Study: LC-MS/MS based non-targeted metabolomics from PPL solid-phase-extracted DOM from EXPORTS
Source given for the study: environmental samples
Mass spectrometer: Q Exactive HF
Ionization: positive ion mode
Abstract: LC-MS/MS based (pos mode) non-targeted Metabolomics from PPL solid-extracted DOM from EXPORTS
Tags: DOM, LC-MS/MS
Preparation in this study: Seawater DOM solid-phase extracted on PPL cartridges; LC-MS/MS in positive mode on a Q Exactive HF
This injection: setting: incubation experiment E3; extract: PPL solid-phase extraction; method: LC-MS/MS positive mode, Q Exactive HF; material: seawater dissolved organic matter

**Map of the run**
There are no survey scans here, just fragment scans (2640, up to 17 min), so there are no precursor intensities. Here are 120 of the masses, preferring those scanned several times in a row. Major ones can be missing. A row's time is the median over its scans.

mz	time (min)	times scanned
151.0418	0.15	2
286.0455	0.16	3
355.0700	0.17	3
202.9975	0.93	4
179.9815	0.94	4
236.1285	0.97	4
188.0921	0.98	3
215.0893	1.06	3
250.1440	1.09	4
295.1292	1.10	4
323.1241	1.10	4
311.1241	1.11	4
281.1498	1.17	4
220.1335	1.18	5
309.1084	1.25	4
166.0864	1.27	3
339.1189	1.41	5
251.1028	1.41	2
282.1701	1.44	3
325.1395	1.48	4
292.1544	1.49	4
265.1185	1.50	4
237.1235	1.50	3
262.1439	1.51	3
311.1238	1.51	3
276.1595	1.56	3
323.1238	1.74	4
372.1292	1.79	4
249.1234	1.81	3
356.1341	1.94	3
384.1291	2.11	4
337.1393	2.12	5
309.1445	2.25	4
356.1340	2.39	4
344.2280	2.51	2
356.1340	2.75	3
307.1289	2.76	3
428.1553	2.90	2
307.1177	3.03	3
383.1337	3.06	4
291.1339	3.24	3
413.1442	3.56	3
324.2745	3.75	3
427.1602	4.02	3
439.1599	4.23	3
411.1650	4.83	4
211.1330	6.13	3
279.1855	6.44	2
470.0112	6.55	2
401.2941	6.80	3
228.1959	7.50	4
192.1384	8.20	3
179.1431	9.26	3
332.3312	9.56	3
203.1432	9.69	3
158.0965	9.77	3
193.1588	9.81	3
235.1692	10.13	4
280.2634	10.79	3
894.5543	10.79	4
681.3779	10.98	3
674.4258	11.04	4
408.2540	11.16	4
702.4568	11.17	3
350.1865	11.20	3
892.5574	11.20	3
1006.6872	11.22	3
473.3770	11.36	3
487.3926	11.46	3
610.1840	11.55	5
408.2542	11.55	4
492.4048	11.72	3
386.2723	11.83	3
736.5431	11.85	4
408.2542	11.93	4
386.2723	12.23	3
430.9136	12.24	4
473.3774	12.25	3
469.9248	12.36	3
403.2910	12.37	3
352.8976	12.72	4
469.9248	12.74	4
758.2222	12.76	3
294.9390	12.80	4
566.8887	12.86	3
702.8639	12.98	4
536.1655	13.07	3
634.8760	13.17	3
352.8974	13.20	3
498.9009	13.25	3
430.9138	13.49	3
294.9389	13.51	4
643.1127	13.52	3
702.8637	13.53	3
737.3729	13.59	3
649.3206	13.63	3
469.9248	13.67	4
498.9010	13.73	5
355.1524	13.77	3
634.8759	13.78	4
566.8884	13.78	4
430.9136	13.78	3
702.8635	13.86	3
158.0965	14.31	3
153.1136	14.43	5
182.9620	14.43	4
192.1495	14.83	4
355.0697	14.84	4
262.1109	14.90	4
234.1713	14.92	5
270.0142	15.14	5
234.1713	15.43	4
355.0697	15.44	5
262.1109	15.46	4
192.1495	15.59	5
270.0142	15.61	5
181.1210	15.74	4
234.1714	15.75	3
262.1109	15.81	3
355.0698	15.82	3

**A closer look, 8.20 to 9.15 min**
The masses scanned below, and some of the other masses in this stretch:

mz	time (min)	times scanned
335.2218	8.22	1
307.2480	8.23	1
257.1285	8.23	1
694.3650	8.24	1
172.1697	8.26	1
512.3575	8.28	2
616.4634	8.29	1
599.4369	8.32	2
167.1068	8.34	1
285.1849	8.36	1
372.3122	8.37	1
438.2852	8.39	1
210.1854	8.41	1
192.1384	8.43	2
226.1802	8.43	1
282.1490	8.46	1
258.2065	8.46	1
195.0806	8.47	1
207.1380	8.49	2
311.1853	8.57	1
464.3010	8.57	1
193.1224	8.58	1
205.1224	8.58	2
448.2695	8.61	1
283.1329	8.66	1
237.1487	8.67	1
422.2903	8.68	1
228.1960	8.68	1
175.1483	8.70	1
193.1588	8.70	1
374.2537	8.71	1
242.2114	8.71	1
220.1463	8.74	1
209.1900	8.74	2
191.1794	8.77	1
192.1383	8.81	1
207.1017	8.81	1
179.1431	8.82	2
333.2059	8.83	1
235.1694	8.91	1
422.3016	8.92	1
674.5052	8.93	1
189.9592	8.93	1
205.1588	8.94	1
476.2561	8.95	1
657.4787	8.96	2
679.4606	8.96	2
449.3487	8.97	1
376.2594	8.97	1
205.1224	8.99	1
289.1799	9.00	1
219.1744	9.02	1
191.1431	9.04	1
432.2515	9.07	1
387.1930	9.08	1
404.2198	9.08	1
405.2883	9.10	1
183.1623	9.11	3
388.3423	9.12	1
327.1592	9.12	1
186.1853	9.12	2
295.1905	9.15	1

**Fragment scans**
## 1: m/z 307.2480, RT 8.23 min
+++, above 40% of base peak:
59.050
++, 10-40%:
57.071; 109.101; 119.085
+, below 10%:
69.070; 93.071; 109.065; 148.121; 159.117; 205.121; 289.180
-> Ion C16H35O5+, likely [M+H]+ of C16H34O5; structure open. Class: Organooxygen compounds.
Assigned peaks:
  159.117 C12H15+
  119.085 C9H11+
  109.101 C8H13+
  109.065 C7H9O+
  93.071 C7H9+
  69.070 C5H9+
  59.050 C3H7O+
  57.071 C4H9+

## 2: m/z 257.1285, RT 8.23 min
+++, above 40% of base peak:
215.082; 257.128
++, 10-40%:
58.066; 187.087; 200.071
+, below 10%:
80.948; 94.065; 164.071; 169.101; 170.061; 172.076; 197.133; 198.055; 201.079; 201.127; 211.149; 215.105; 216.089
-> Neutral formula C15H16N2O2 ([M+H]+); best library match IPPD-Q, SMILES CC(C)NC1=CC(=O)C(Nc2ccccc2)=CC1=O. A positional isomer or stereoisomer could give the same spectrum.
Assigned peaks:
  257.128 C15H17N2O2+ precursor
  216.089 C12H12N2O2+•
  215.082 C12H11N2O2+ loss of C3H6
  201.079 C12H11NO2+•
  200.071 C12H10NO2+ (piece *C1=CC(=O)C(Nc2ccccc2)=CC1=O)
  198.055 C12H8NO2+ (piece *C1=CC(=O)C(Nc2ccccc2)=CC1=O)
  187.087 C11H11N2O+ loss of C4H6O
  172.076 C11H10NO+ loss of C4H7NO
  170.061 C11H8NO+ loss of C4H9NO
  164.071 C9H10NO2+ (piece *C1=CC(=O)C(NC(C)C)=CC1=O)
  94.065 C6H8N+ (piece *Nc1ccccc1)
  58.066 C3H8N+ loss of C12H9NO2

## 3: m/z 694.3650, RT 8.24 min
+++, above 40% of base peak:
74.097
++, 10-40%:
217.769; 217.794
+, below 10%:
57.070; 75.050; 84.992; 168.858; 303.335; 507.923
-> Ranked ion formulas (unconfirmed): C32H56NO15+ 0.55. If C32H56NO15+: fragment formulas: 84.992 C3HO3+, 57.070 C4H9+.

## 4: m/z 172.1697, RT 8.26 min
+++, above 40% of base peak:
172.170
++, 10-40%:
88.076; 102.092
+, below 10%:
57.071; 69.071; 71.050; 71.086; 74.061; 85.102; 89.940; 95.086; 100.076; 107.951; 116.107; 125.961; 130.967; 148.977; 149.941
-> Ion C10H22NO+, likely [M+H]+ of C10H21NO; structure open. Class: Fatty Acyls.
Assigned peaks:
  172.170 C10H22NO+ precursor
  116.107 C6H14NO+ loss of C4H8
  102.092 C5H12NO+ loss of C5H10
  100.076 C5H10NO+ loss of C5H12
  88.076 C4H10NO+ loss of C6H12
  85.102 C6H13+ loss of C4H9NO
  74.061 C3H8NO+ loss of C7H14
  71.086 C5H11+ loss of C5H11NO
  71.050 C4H7O+ loss of C6H15N
  69.071 C5H9+ loss of C5H13NO
  57.071 C4H9+ loss of C6H13NO
Chance of each structure for C10H21NO [M+H]+:
  Decanamide, CCCCCCCCCC(N)=O, p=49%
  other, p=51%

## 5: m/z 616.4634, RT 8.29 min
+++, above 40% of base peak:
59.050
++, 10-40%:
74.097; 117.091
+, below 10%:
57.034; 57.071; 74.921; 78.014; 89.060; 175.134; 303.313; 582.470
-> Ion formula C30H66NO11+; adduct and structure open. Class: Organooxygen compounds.
Assigned peaks:
  175.134 C9H19O3+
  117.091 C6H13O2+
  89.060 C4H9O2+
  59.050 C3H7O+
  57.071 C4H9+
  57.034 C3H5O+

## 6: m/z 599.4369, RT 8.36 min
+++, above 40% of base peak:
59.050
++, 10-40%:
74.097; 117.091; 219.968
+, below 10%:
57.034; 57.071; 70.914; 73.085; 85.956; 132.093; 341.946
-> [M+H]+ of C30H62O11; probably PPG (10), CC(O)COC(C)COC(C)COC(C)COC(C)COC(C)COC(C)COC(C)COC(C)COC(C)CO or a near isomer. Class: Organooxygen compounds.
Assigned peaks:
  117.091 C6H13O2+
  59.050 C3H7O+
  57.071 C4H9+
  57.034 C3H5O+
Chance of each structure for C30H62O11 [M+H]+:
  PPG (10), CC(O)COC(C)COC(C)COC(C)COC(C)COC(C)COC(C)COC(C)COC(C)COC(C)CO, p=45%
  CC(O)COC(C)COC(C)COC(C)COC(C)COCC(C)OCC(C)OCC(C)OCC(C)OCC(C)O, p=11%
  other, p=44%

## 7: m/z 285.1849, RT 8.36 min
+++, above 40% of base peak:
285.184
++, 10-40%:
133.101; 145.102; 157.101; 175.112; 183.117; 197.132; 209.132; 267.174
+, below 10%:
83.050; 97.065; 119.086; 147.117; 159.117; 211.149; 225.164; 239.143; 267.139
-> Ion formula C19H25O2+; adduct and structure open.
Assigned peaks:
  285.184 C19H25O2+ precursor
  267.174 C19H23O+ loss of H2O
  239.143 C17H19O+ loss of C2H6O
  225.164 C17H21+ loss of C2H4O2
  211.149 C16H19+ loss of C3H6O2
  209.132 C16H17+ loss of C3H8O2
  197.132 C15H17+ loss of C4H8O2
  183.117 C14H15+ loss of C5H10O2
  175.112 C12H15O+ loss of C7H10O
  159.117 C12H15+ loss of C7H10O2
  157.101 C12H13+ loss of C7H12O2
  147.117 C11H15+ loss of C8H10O2
  145.102 C11H13+ loss of C8H12O2
  133.101 C10H13+ loss of C9H12O2
  119.086 C9H11+ loss of C10H14O2
  97.065 C6H9O+ loss of C13H16O
  83.050 C5H7O+
Chance of each structure:
  Androsta-4,6-diene-3,17-dione, CC12CCC3C(C=CC4=CC(=O)CCC43C)C1CCC2=O as [M+H]+, p=25%
  6beta-hydroxyandrost-4-ene-3,17-dione, CC12CCC3C(CC(O)C4=CC(=O)CCC43C)C1CCC2=O as [M+H-H2O]+, p=4%
  CC12CCC3C4(C)CCC(=O)C=C4CCC3(O)C1CCC2=O as [M+H-H2O]+, p=3%
  other, p=68%

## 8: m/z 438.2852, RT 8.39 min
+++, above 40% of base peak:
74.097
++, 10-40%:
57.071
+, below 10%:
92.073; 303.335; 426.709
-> Best ion formula, uncertain: C24H40NO6+. A better scan would help confirm this.
Assigned peaks:
  74.097 C4H12N+
  57.071 C4H9+

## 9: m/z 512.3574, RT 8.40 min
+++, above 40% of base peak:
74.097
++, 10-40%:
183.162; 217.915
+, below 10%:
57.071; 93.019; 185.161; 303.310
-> Small ions: 74.097 C4H12N+, 57.071 C4H9+. Ranked ion formulas (unconfirmed): C28H50NO7+ 0.17; C26H51NNaO7+ 0.09.

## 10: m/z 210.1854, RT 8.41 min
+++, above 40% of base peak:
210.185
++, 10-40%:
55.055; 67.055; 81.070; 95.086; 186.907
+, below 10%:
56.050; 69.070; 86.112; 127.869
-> Ion formula C13H24NO+; adduct and structure open.
Assigned peaks:
  210.185 C13H24NO+ precursor
  95.086 C7H11+ loss of C6H13NO
  81.070 C6H9+ loss of C7H15NO
  69.070 C5H9+ loss of C8H15NO
  67.055 C5H7+ loss of C8H17NO
  56.050 C3H6N+ loss of C10H18O
  55.055 C4H7+ loss of C9H17NO
Chance of each structure for C13H23NO [M+H]+:
  CC(=O)CCCCCCCCCCC#N (in silico), p=12%
  N-prop-2-ynyldecanamide, C#CCNC(=O)CCCCCCCCC, p=6%
  N-[(2E,4E)-dodeca-2,4-dienyl]formamide, CCCCCCCC=CC=CCNC=O, p=5%
  other, p=77%

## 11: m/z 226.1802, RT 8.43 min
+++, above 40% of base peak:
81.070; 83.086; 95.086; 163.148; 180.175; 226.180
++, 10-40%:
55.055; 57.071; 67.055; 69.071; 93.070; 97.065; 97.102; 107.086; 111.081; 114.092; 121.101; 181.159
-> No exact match. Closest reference: FA 13:1;O2 ([M+H-H2O]+ 227.1642), shifted by -0.9840 (+HN -O). That gives C13H24NO2+. Likely change: O replaced by NH (such as acid to amide). The scaffold is a hypothesis.
Assigned peaks:
  226.180 C13H24NO2+ precursor
  181.159 C12H21O+ loss of CH3NO
  180.175 C12H22N+ loss of CH2O2
  163.148 C12H19+ loss of CH5NO2
  121.101 C9H13+ loss of C4H11NO2
  114.092 C6H12NO+ loss of C7H12O
  111.081 C7H11O+ loss of C6H13NO
  107.086 C8H11+ loss of C5H13NO2
  97.102 C7H13+ loss of C6H11NO2
  97.065 C6H9O+ loss of C7H15NO
  95.086 C7H11+ loss of C6H13NO2
  93.070 C7H9+ loss of C6H15NO2
  83.086 C6H11+ loss of C7H13NO2
  81.070 C6H9+ loss of C7H15NO2
  69.071 C5H9+ loss of C8H15NO2
  67.055 C5H7+ loss of C8H17NO2
  57.071 C4H9+ loss of C9H15NO2
  55.055 C4H7+ loss of C9H17NO2

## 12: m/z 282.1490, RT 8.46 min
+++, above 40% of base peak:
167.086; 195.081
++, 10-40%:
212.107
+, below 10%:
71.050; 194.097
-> Ion C18H20NO2+, likely [M+H]+ of C18H19NO2; structure open.
Assigned peaks:
  212.107 C14H14NO+ loss of C4H6O
  195.081 C14H11O+ loss of C4H9NO
  194.097 C14H12N+ loss of C4H8O2
  167.086 C13H11+ loss of C5H9NO2
  71.050 C4H7O+
Chance of each structure for C18H19NO2 [M+H]+:
  CCCC(=O)NC(C(=O)c1ccccc1)c1ccccc1 (in silico), p=7%
  2-methyl-N-(2-oxo-1,2-diphenylethyl)propanamide, CC(C)C(=O)NC(C(=O)c1ccccc1)c1ccccc1, p=5%
  other, p=88%

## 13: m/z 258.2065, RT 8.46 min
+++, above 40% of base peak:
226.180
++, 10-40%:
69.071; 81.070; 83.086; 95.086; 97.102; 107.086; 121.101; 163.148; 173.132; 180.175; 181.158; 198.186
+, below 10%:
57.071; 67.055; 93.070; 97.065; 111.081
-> Ion C14H28NO3+, likely [M+H]+ of C14H27NO3; structure open. Class: Fatty Acyls.
Assigned peaks:
  226.180 C13H24NO2+ loss of CH4O
  198.186 C12H24NO+ loss of C2H4O2
  181.158 C12H21O+ loss of C2H7NO2
  180.175 C12H22N+ loss of C2H6O3
  173.132 C13H17+
  163.148 C12H19+
  121.101 C9H13+
  111.081 C7H11O+ loss of C7H17NO2
  107.086 C8H11+
  97.102 C7H13+ loss of C7H15NO3
  97.065 C6H9O+ loss of C8H19NO2
  95.086 C7H11+ loss of C7H17NO3
  93.070 C7H9+
  83.086 C6H11+ loss of C8H17NO3
  81.070 C6H9+ loss of C8H19NO3
  69.071 C5H9+ loss of C9H19NO3
  67.055 C5H7+ loss of C9H21NO3
  57.071 C4H9+
Chance of each structure for C14H27NO3 [M+H]+:
  COC(=O)CCCCCCCCCCCC(N)=O (in silico), p=9%
  14-amino-14-oxotetradecanoic acid, NC(=O)CCCCCCCCCCCCC(=O)O (in silico), p=3%
  other, p=88%

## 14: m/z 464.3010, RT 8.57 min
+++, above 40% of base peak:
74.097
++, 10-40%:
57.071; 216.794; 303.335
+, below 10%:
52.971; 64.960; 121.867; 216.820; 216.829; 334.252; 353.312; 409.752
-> Best ion formula, uncertain: C26H42NO6+. A better scan would help confirm this.
Assigned peaks:
  74.097 C4H12N+
  57.071 C4H9+

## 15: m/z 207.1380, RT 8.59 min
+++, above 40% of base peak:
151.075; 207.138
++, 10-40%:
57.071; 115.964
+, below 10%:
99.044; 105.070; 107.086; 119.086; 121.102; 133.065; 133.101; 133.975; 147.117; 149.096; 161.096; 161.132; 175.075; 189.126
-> Ion C13H19O2+, likely [M+H]+ of C13H18O2; structure open.
Assigned peaks:
  207.138 C13H19O2+ precursor
  161.132 C12H17+ loss of CH2O2
  161.096 C11H13O+ loss of C2H6O
  151.075 C9H11O2+ loss of C4H8
  149.096 C10H13O+ loss of C3H6O
  147.117 C11H15+ loss of C2H4O2
  133.101 C10H13+ loss of C3H6O2
  119.086 C9H11+ loss of C4H8O2
  107.086 C8H11+ loss of C5H8O2
  105.070 C8H9+ loss of C5H10O2
  99.044 C5H7O2+ loss of C8H12
  57.071 C4H9+ loss of C9H10O2

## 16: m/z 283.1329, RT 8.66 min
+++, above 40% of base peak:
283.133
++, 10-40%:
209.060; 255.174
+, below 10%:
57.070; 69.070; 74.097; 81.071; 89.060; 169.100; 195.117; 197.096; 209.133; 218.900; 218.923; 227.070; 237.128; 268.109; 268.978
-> Ion C18H19O3+, likely [M+H]+ of C18H18O3; structure open.
Assigned peaks:
  283.133 C18H19O3+ precursor
  268.109 C17H16O3+•
  237.128 C17H17O+ loss of CH2O2
  227.070 C14H11O3+ loss of C4H8
  209.133 C16H17+ loss of C2H2O3
  209.060 C14H9O2+ loss of C4H10O
  197.096 C14H13O+ loss of C4H6O2
  195.117 C15H15+ loss of C3H4O3
  81.071 C6H9+
  69.070 C5H9+
  57.070 C4H9+

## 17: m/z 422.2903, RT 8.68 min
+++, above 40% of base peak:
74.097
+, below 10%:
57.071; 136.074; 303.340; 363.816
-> Best ion formula, uncertain: C24H40NO5+. A better scan would help confirm this.
Assigned peaks:
  74.097 C4H12N+
  57.071 C4H9+

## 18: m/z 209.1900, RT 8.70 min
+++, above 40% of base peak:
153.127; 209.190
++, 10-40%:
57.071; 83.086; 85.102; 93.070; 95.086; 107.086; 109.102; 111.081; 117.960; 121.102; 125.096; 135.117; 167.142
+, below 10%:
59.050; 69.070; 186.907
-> Ion formula C14H25O+; adduct and structure open.
Assigned peaks:
  209.190 C14H25O+ precursor
  153.127 C10H17O+ loss of C4H8
  135.117 C10H15+ loss of C4H10O
  125.096 C8H13O+ loss of C6H12
  121.102 C9H13+ loss of C5H12O
  111.081 C7H11O+ loss of C7H14
  109.102 C8H13+ loss of C6H12O
  107.086 C8H11+ loss of C6H14O
  95.086 C7H11+ loss of C7H14O
  93.070 C7H9+ loss of C7H16O
  85.102 C6H13+ loss of C8H12O
  83.086 C6H11+ loss of C8H14O
  69.070 C5H9+ loss of C9H16O
  59.050 C3H7O+ loss of C11H18
  57.071 C4H9+ loss of C10H16O

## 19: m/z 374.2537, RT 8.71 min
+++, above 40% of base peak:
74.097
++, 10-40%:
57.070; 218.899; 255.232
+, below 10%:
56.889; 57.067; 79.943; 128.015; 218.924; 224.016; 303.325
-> Best ion formula, uncertain: C19H36NO6+. A better scan would help confirm this.
Assigned peaks:
  255.232 C16H31O2+ loss of C3H5NO4
  74.097 C4H12N+
  57.070 C4H9+

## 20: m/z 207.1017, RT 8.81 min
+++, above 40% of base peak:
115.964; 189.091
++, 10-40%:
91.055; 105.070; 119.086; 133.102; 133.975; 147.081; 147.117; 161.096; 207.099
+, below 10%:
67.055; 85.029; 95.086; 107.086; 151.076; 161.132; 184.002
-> Ion C12H15O3+, likely [M+H]+ of C12H14O3; structure open.
Assigned peaks:
  189.091 C12H13O2+ loss of H2O
  161.096 C11H13O+ loss of CH2O2
  151.076 C9H11O2+ loss of C3H4O
  147.081 C10H11O+ loss of C2H4O2
  133.102 C10H13+ loss of C2H2O3
  119.086 C9H11+ loss of C3H4O3
  107.086 C8H11+ loss of C4H4O3
  105.070 C8H9+ loss of C4H6O3
  95.086 C7H11+ loss of C5H4O3
  91.055 C7H7+ loss of C5H8O3
  85.029 C4H5O2+ loss of C8H10O
  67.055 C5H7+ loss of C7H8O3

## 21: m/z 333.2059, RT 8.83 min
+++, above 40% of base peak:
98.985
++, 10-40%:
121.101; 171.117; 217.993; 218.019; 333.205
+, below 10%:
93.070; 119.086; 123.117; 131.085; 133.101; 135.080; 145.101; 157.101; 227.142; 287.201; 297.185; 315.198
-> Ion formula C20H29O4+; adduct and structure open. Much of the strong signal is not assigned to this ion.

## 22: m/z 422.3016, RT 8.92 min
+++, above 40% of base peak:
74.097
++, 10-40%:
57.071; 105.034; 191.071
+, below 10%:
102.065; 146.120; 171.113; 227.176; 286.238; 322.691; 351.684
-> Ranked ion formulas (unconfirmed): C23H40N3O4+ 0.89. Top candidate: [M+H]+ of C23H39N3O4. If C23H40N3O4+: peaks explained: 286.238 C16H32NO3+, 227.176 C12H23N2O2+, 191.071 C11H11O3+, 171.113 C8H15N2O2+, 105.034 C7H5O+, 74.097 C4H12N+, 57.071 C4H9+.

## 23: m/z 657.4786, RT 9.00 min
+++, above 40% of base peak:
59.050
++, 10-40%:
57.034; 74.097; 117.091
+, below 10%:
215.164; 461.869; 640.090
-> Best structure, with high confidence: PPG (11), CC(O)COC(C)COC(C)COC(C)COC(C)COC(C)COC(C)COC(C)COC(C)COC(C)COC(C)CO (C33H68O12, [M+H]+). Class: Organooxygen compounds.
Assigned peaks:
  215.164 C12H23O3+
  117.091 C6H13O2+
  59.050 C3H7O+
  57.034 C3H5O+
Chance of each structure for C33H68O12 [M+H]+:
  PPG (11), CC(O)COC(C)COC(C)COC(C)COC(C)COC(C)COC(C)COC(C)COC(C)COC(C)COC(C)CO, p=96%
  other, p=4%

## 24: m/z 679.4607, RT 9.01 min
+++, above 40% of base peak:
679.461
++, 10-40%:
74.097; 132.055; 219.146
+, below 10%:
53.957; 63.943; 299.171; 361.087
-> Comes out with scan 23, and the two masses fit one molecule, C33H68O12, as [M+H]+ there and [M+Na]+ here. So this ion is probably C33H68NaO12+.

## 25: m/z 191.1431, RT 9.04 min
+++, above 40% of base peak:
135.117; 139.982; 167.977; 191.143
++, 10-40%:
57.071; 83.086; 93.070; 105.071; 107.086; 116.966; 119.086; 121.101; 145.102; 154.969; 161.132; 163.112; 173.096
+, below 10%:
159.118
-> Ion formula C13H19O+; adduct and structure open. May be an in-source fragment.
Assigned peaks:
  191.143 C13H19O+ precursor
  163.112 C11H15O+ loss of C2H4
  161.132 C12H17+ loss of CH2O
  159.118 C12H15+ loss of CH4O
  145.102 C11H13+ loss of C2H6O
  135.117 C10H15+ loss of C3H4O
  121.101 C9H13+ loss of C4H6O
  119.086 C9H11+ loss of C4H8O
  107.086 C8H11+ loss of C5H8O
  105.071 C8H9+ loss of C5H10O
  93.070 C7H9+ loss of C6H10O
  83.086 C6H11+ loss of C7H8O
  57.071 C4H9+ loss of C9H10O

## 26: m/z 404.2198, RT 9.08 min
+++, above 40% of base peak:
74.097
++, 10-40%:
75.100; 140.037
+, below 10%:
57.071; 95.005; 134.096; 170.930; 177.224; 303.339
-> Best ion formula, uncertain: C21H35KNO4+. This ion alone may not settle the call.
Assigned peaks:
  134.096 C9H12N+
  74.097 C4H12N+
  57.071 C4H9+

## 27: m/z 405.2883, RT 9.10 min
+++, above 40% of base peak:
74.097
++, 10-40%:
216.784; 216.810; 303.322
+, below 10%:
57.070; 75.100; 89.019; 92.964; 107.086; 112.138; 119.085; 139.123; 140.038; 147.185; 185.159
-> Small ions: 107.086 C8H11+, 74.097 C4H12N+.

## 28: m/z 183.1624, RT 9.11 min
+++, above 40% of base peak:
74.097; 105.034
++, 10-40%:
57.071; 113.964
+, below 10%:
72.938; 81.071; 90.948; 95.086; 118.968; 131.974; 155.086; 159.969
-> Small ions: 74.097 C4H12N+.

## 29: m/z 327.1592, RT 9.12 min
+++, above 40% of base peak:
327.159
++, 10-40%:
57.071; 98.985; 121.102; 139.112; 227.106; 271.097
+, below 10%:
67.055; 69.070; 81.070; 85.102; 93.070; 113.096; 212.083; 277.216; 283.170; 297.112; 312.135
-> Ion C20H23O4+, likely [M+H]+ of C20H22O4; structure open.
Assigned peaks:
  327.159 C20H23O4+ precursor
  283.170 C19H23O2+ loss of CO2
  271.097 C16H15O4+ loss of C4H8
  212.083 C14H12O2+•
  139.112 C9H15O+ loss of C11H8O3
  121.102 C9H13+
  113.096 C7H13O+
  93.070 C7H9+
  85.102 C6H13+
  81.070 C6H9+
  69.070 C5H9+
  67.055 C5H7+
  57.071 C4H9+
Chance of each structure for C20H22O4 [M+H]+:
  CC(C)(C)c1cc(O)c2c(c1)OC(C)(C)c1ccc(C(=O)O)cc1-2, p=12%
  CC(C)(C)C1=CC(=O)C=C(C2=CC(=O)C=C(C(C)(C)C)C2=O)C1=O, p=4%
  CC(C)(C)C1=CC(=O)C(C2=CC(=O)C(C(C)(C)C)=CC2=O)=CC1=O, p=4%
  other, p=80%

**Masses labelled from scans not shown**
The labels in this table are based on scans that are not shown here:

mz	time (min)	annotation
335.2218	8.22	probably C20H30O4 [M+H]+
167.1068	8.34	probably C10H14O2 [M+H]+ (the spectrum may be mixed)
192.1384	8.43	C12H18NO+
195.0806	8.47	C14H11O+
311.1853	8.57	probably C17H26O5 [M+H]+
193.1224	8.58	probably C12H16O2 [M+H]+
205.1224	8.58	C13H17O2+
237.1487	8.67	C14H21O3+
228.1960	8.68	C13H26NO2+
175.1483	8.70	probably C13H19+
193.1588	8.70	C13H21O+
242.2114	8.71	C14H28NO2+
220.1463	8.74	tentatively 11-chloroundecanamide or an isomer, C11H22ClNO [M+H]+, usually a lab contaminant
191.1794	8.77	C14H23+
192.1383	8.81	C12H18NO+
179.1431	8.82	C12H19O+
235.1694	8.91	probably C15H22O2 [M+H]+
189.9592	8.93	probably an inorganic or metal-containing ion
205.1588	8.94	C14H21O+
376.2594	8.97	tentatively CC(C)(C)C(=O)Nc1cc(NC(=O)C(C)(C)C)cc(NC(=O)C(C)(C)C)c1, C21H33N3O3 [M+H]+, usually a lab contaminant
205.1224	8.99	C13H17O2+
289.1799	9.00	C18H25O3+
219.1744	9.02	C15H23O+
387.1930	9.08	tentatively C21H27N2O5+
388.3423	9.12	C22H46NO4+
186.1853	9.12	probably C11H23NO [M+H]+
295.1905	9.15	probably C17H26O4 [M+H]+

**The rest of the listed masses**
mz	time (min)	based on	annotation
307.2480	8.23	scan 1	probably C16H34O5 [M+H]+
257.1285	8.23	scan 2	putatively IPPD-Q, C15H16N2O2 [M+H]+, usually a lab contaminant
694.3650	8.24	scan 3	not assigned
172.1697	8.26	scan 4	probably C10H21NO [M+H]+
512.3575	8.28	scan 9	not assigned
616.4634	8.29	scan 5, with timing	probably [M+NH4]+ of the molecule that gives 599.4369 (likely PPG (10) or an isomer), usually a lab contaminant
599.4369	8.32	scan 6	likely PPG (10) or an isomer, C30H62O11 [M+H]+, usually a lab contaminant
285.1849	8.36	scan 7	C19H25O2+
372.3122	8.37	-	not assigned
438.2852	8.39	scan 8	tentatively C24H40NO6+
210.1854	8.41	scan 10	C13H24NO+
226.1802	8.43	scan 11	C13H24NO2+
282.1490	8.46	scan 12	probably C18H19NO2 [M+H]+
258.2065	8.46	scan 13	probably C14H27NO3 [M+H]+
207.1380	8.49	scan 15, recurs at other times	probably C13H18O2 [M+H]+ (perhaps background, or a peak's tail)
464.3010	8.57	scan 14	tentatively C26H42NO6+
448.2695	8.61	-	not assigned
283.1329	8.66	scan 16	probably C18H18O3 [M+H]+
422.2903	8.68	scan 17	tentatively C24H40NO5+
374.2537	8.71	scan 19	tentatively C19H36NO6+
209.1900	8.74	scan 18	C14H25O+
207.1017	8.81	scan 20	probably C12H14O3 [M+H]+
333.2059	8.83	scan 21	probably C20H29O4+ (the spectrum may be mixed)
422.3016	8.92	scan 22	not assigned
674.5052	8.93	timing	probably [M+NH4]+ of the molecule that gives 657.4787 (PPG (11)), usually a lab contaminant
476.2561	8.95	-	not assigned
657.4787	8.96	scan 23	PPG (11), C33H68O12 [M+H]+, usually a lab contaminant
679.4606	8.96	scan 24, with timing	probably [M+Na]+ of the molecule that gives 657.4787 (PPG (11)), usually a lab contaminant
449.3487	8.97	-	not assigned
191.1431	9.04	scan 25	C13H19O+
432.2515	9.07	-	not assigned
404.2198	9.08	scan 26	tentatively C21H35KNO4+
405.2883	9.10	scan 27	not assigned
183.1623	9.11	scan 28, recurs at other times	not assigned (perhaps background, or a peak's tail)
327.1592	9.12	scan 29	probably C20H22O4 [M+H]+

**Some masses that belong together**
- At 8.32 min, 2 masses probably come from one molecule, likely PPG (10) or an isomer (C30H62O11), usually a lab contaminant: 599.4369 [M+H]+ and 616.4634 [M+NH4]+.
- At 8.96 min, 3 masses probably come from one molecule, PPG (11) (C33H68O12), usually a lab contaminant: 657.4787 [M+H]+, 679.4606 [M+Na]+ and 674.5052 [M+NH4]+.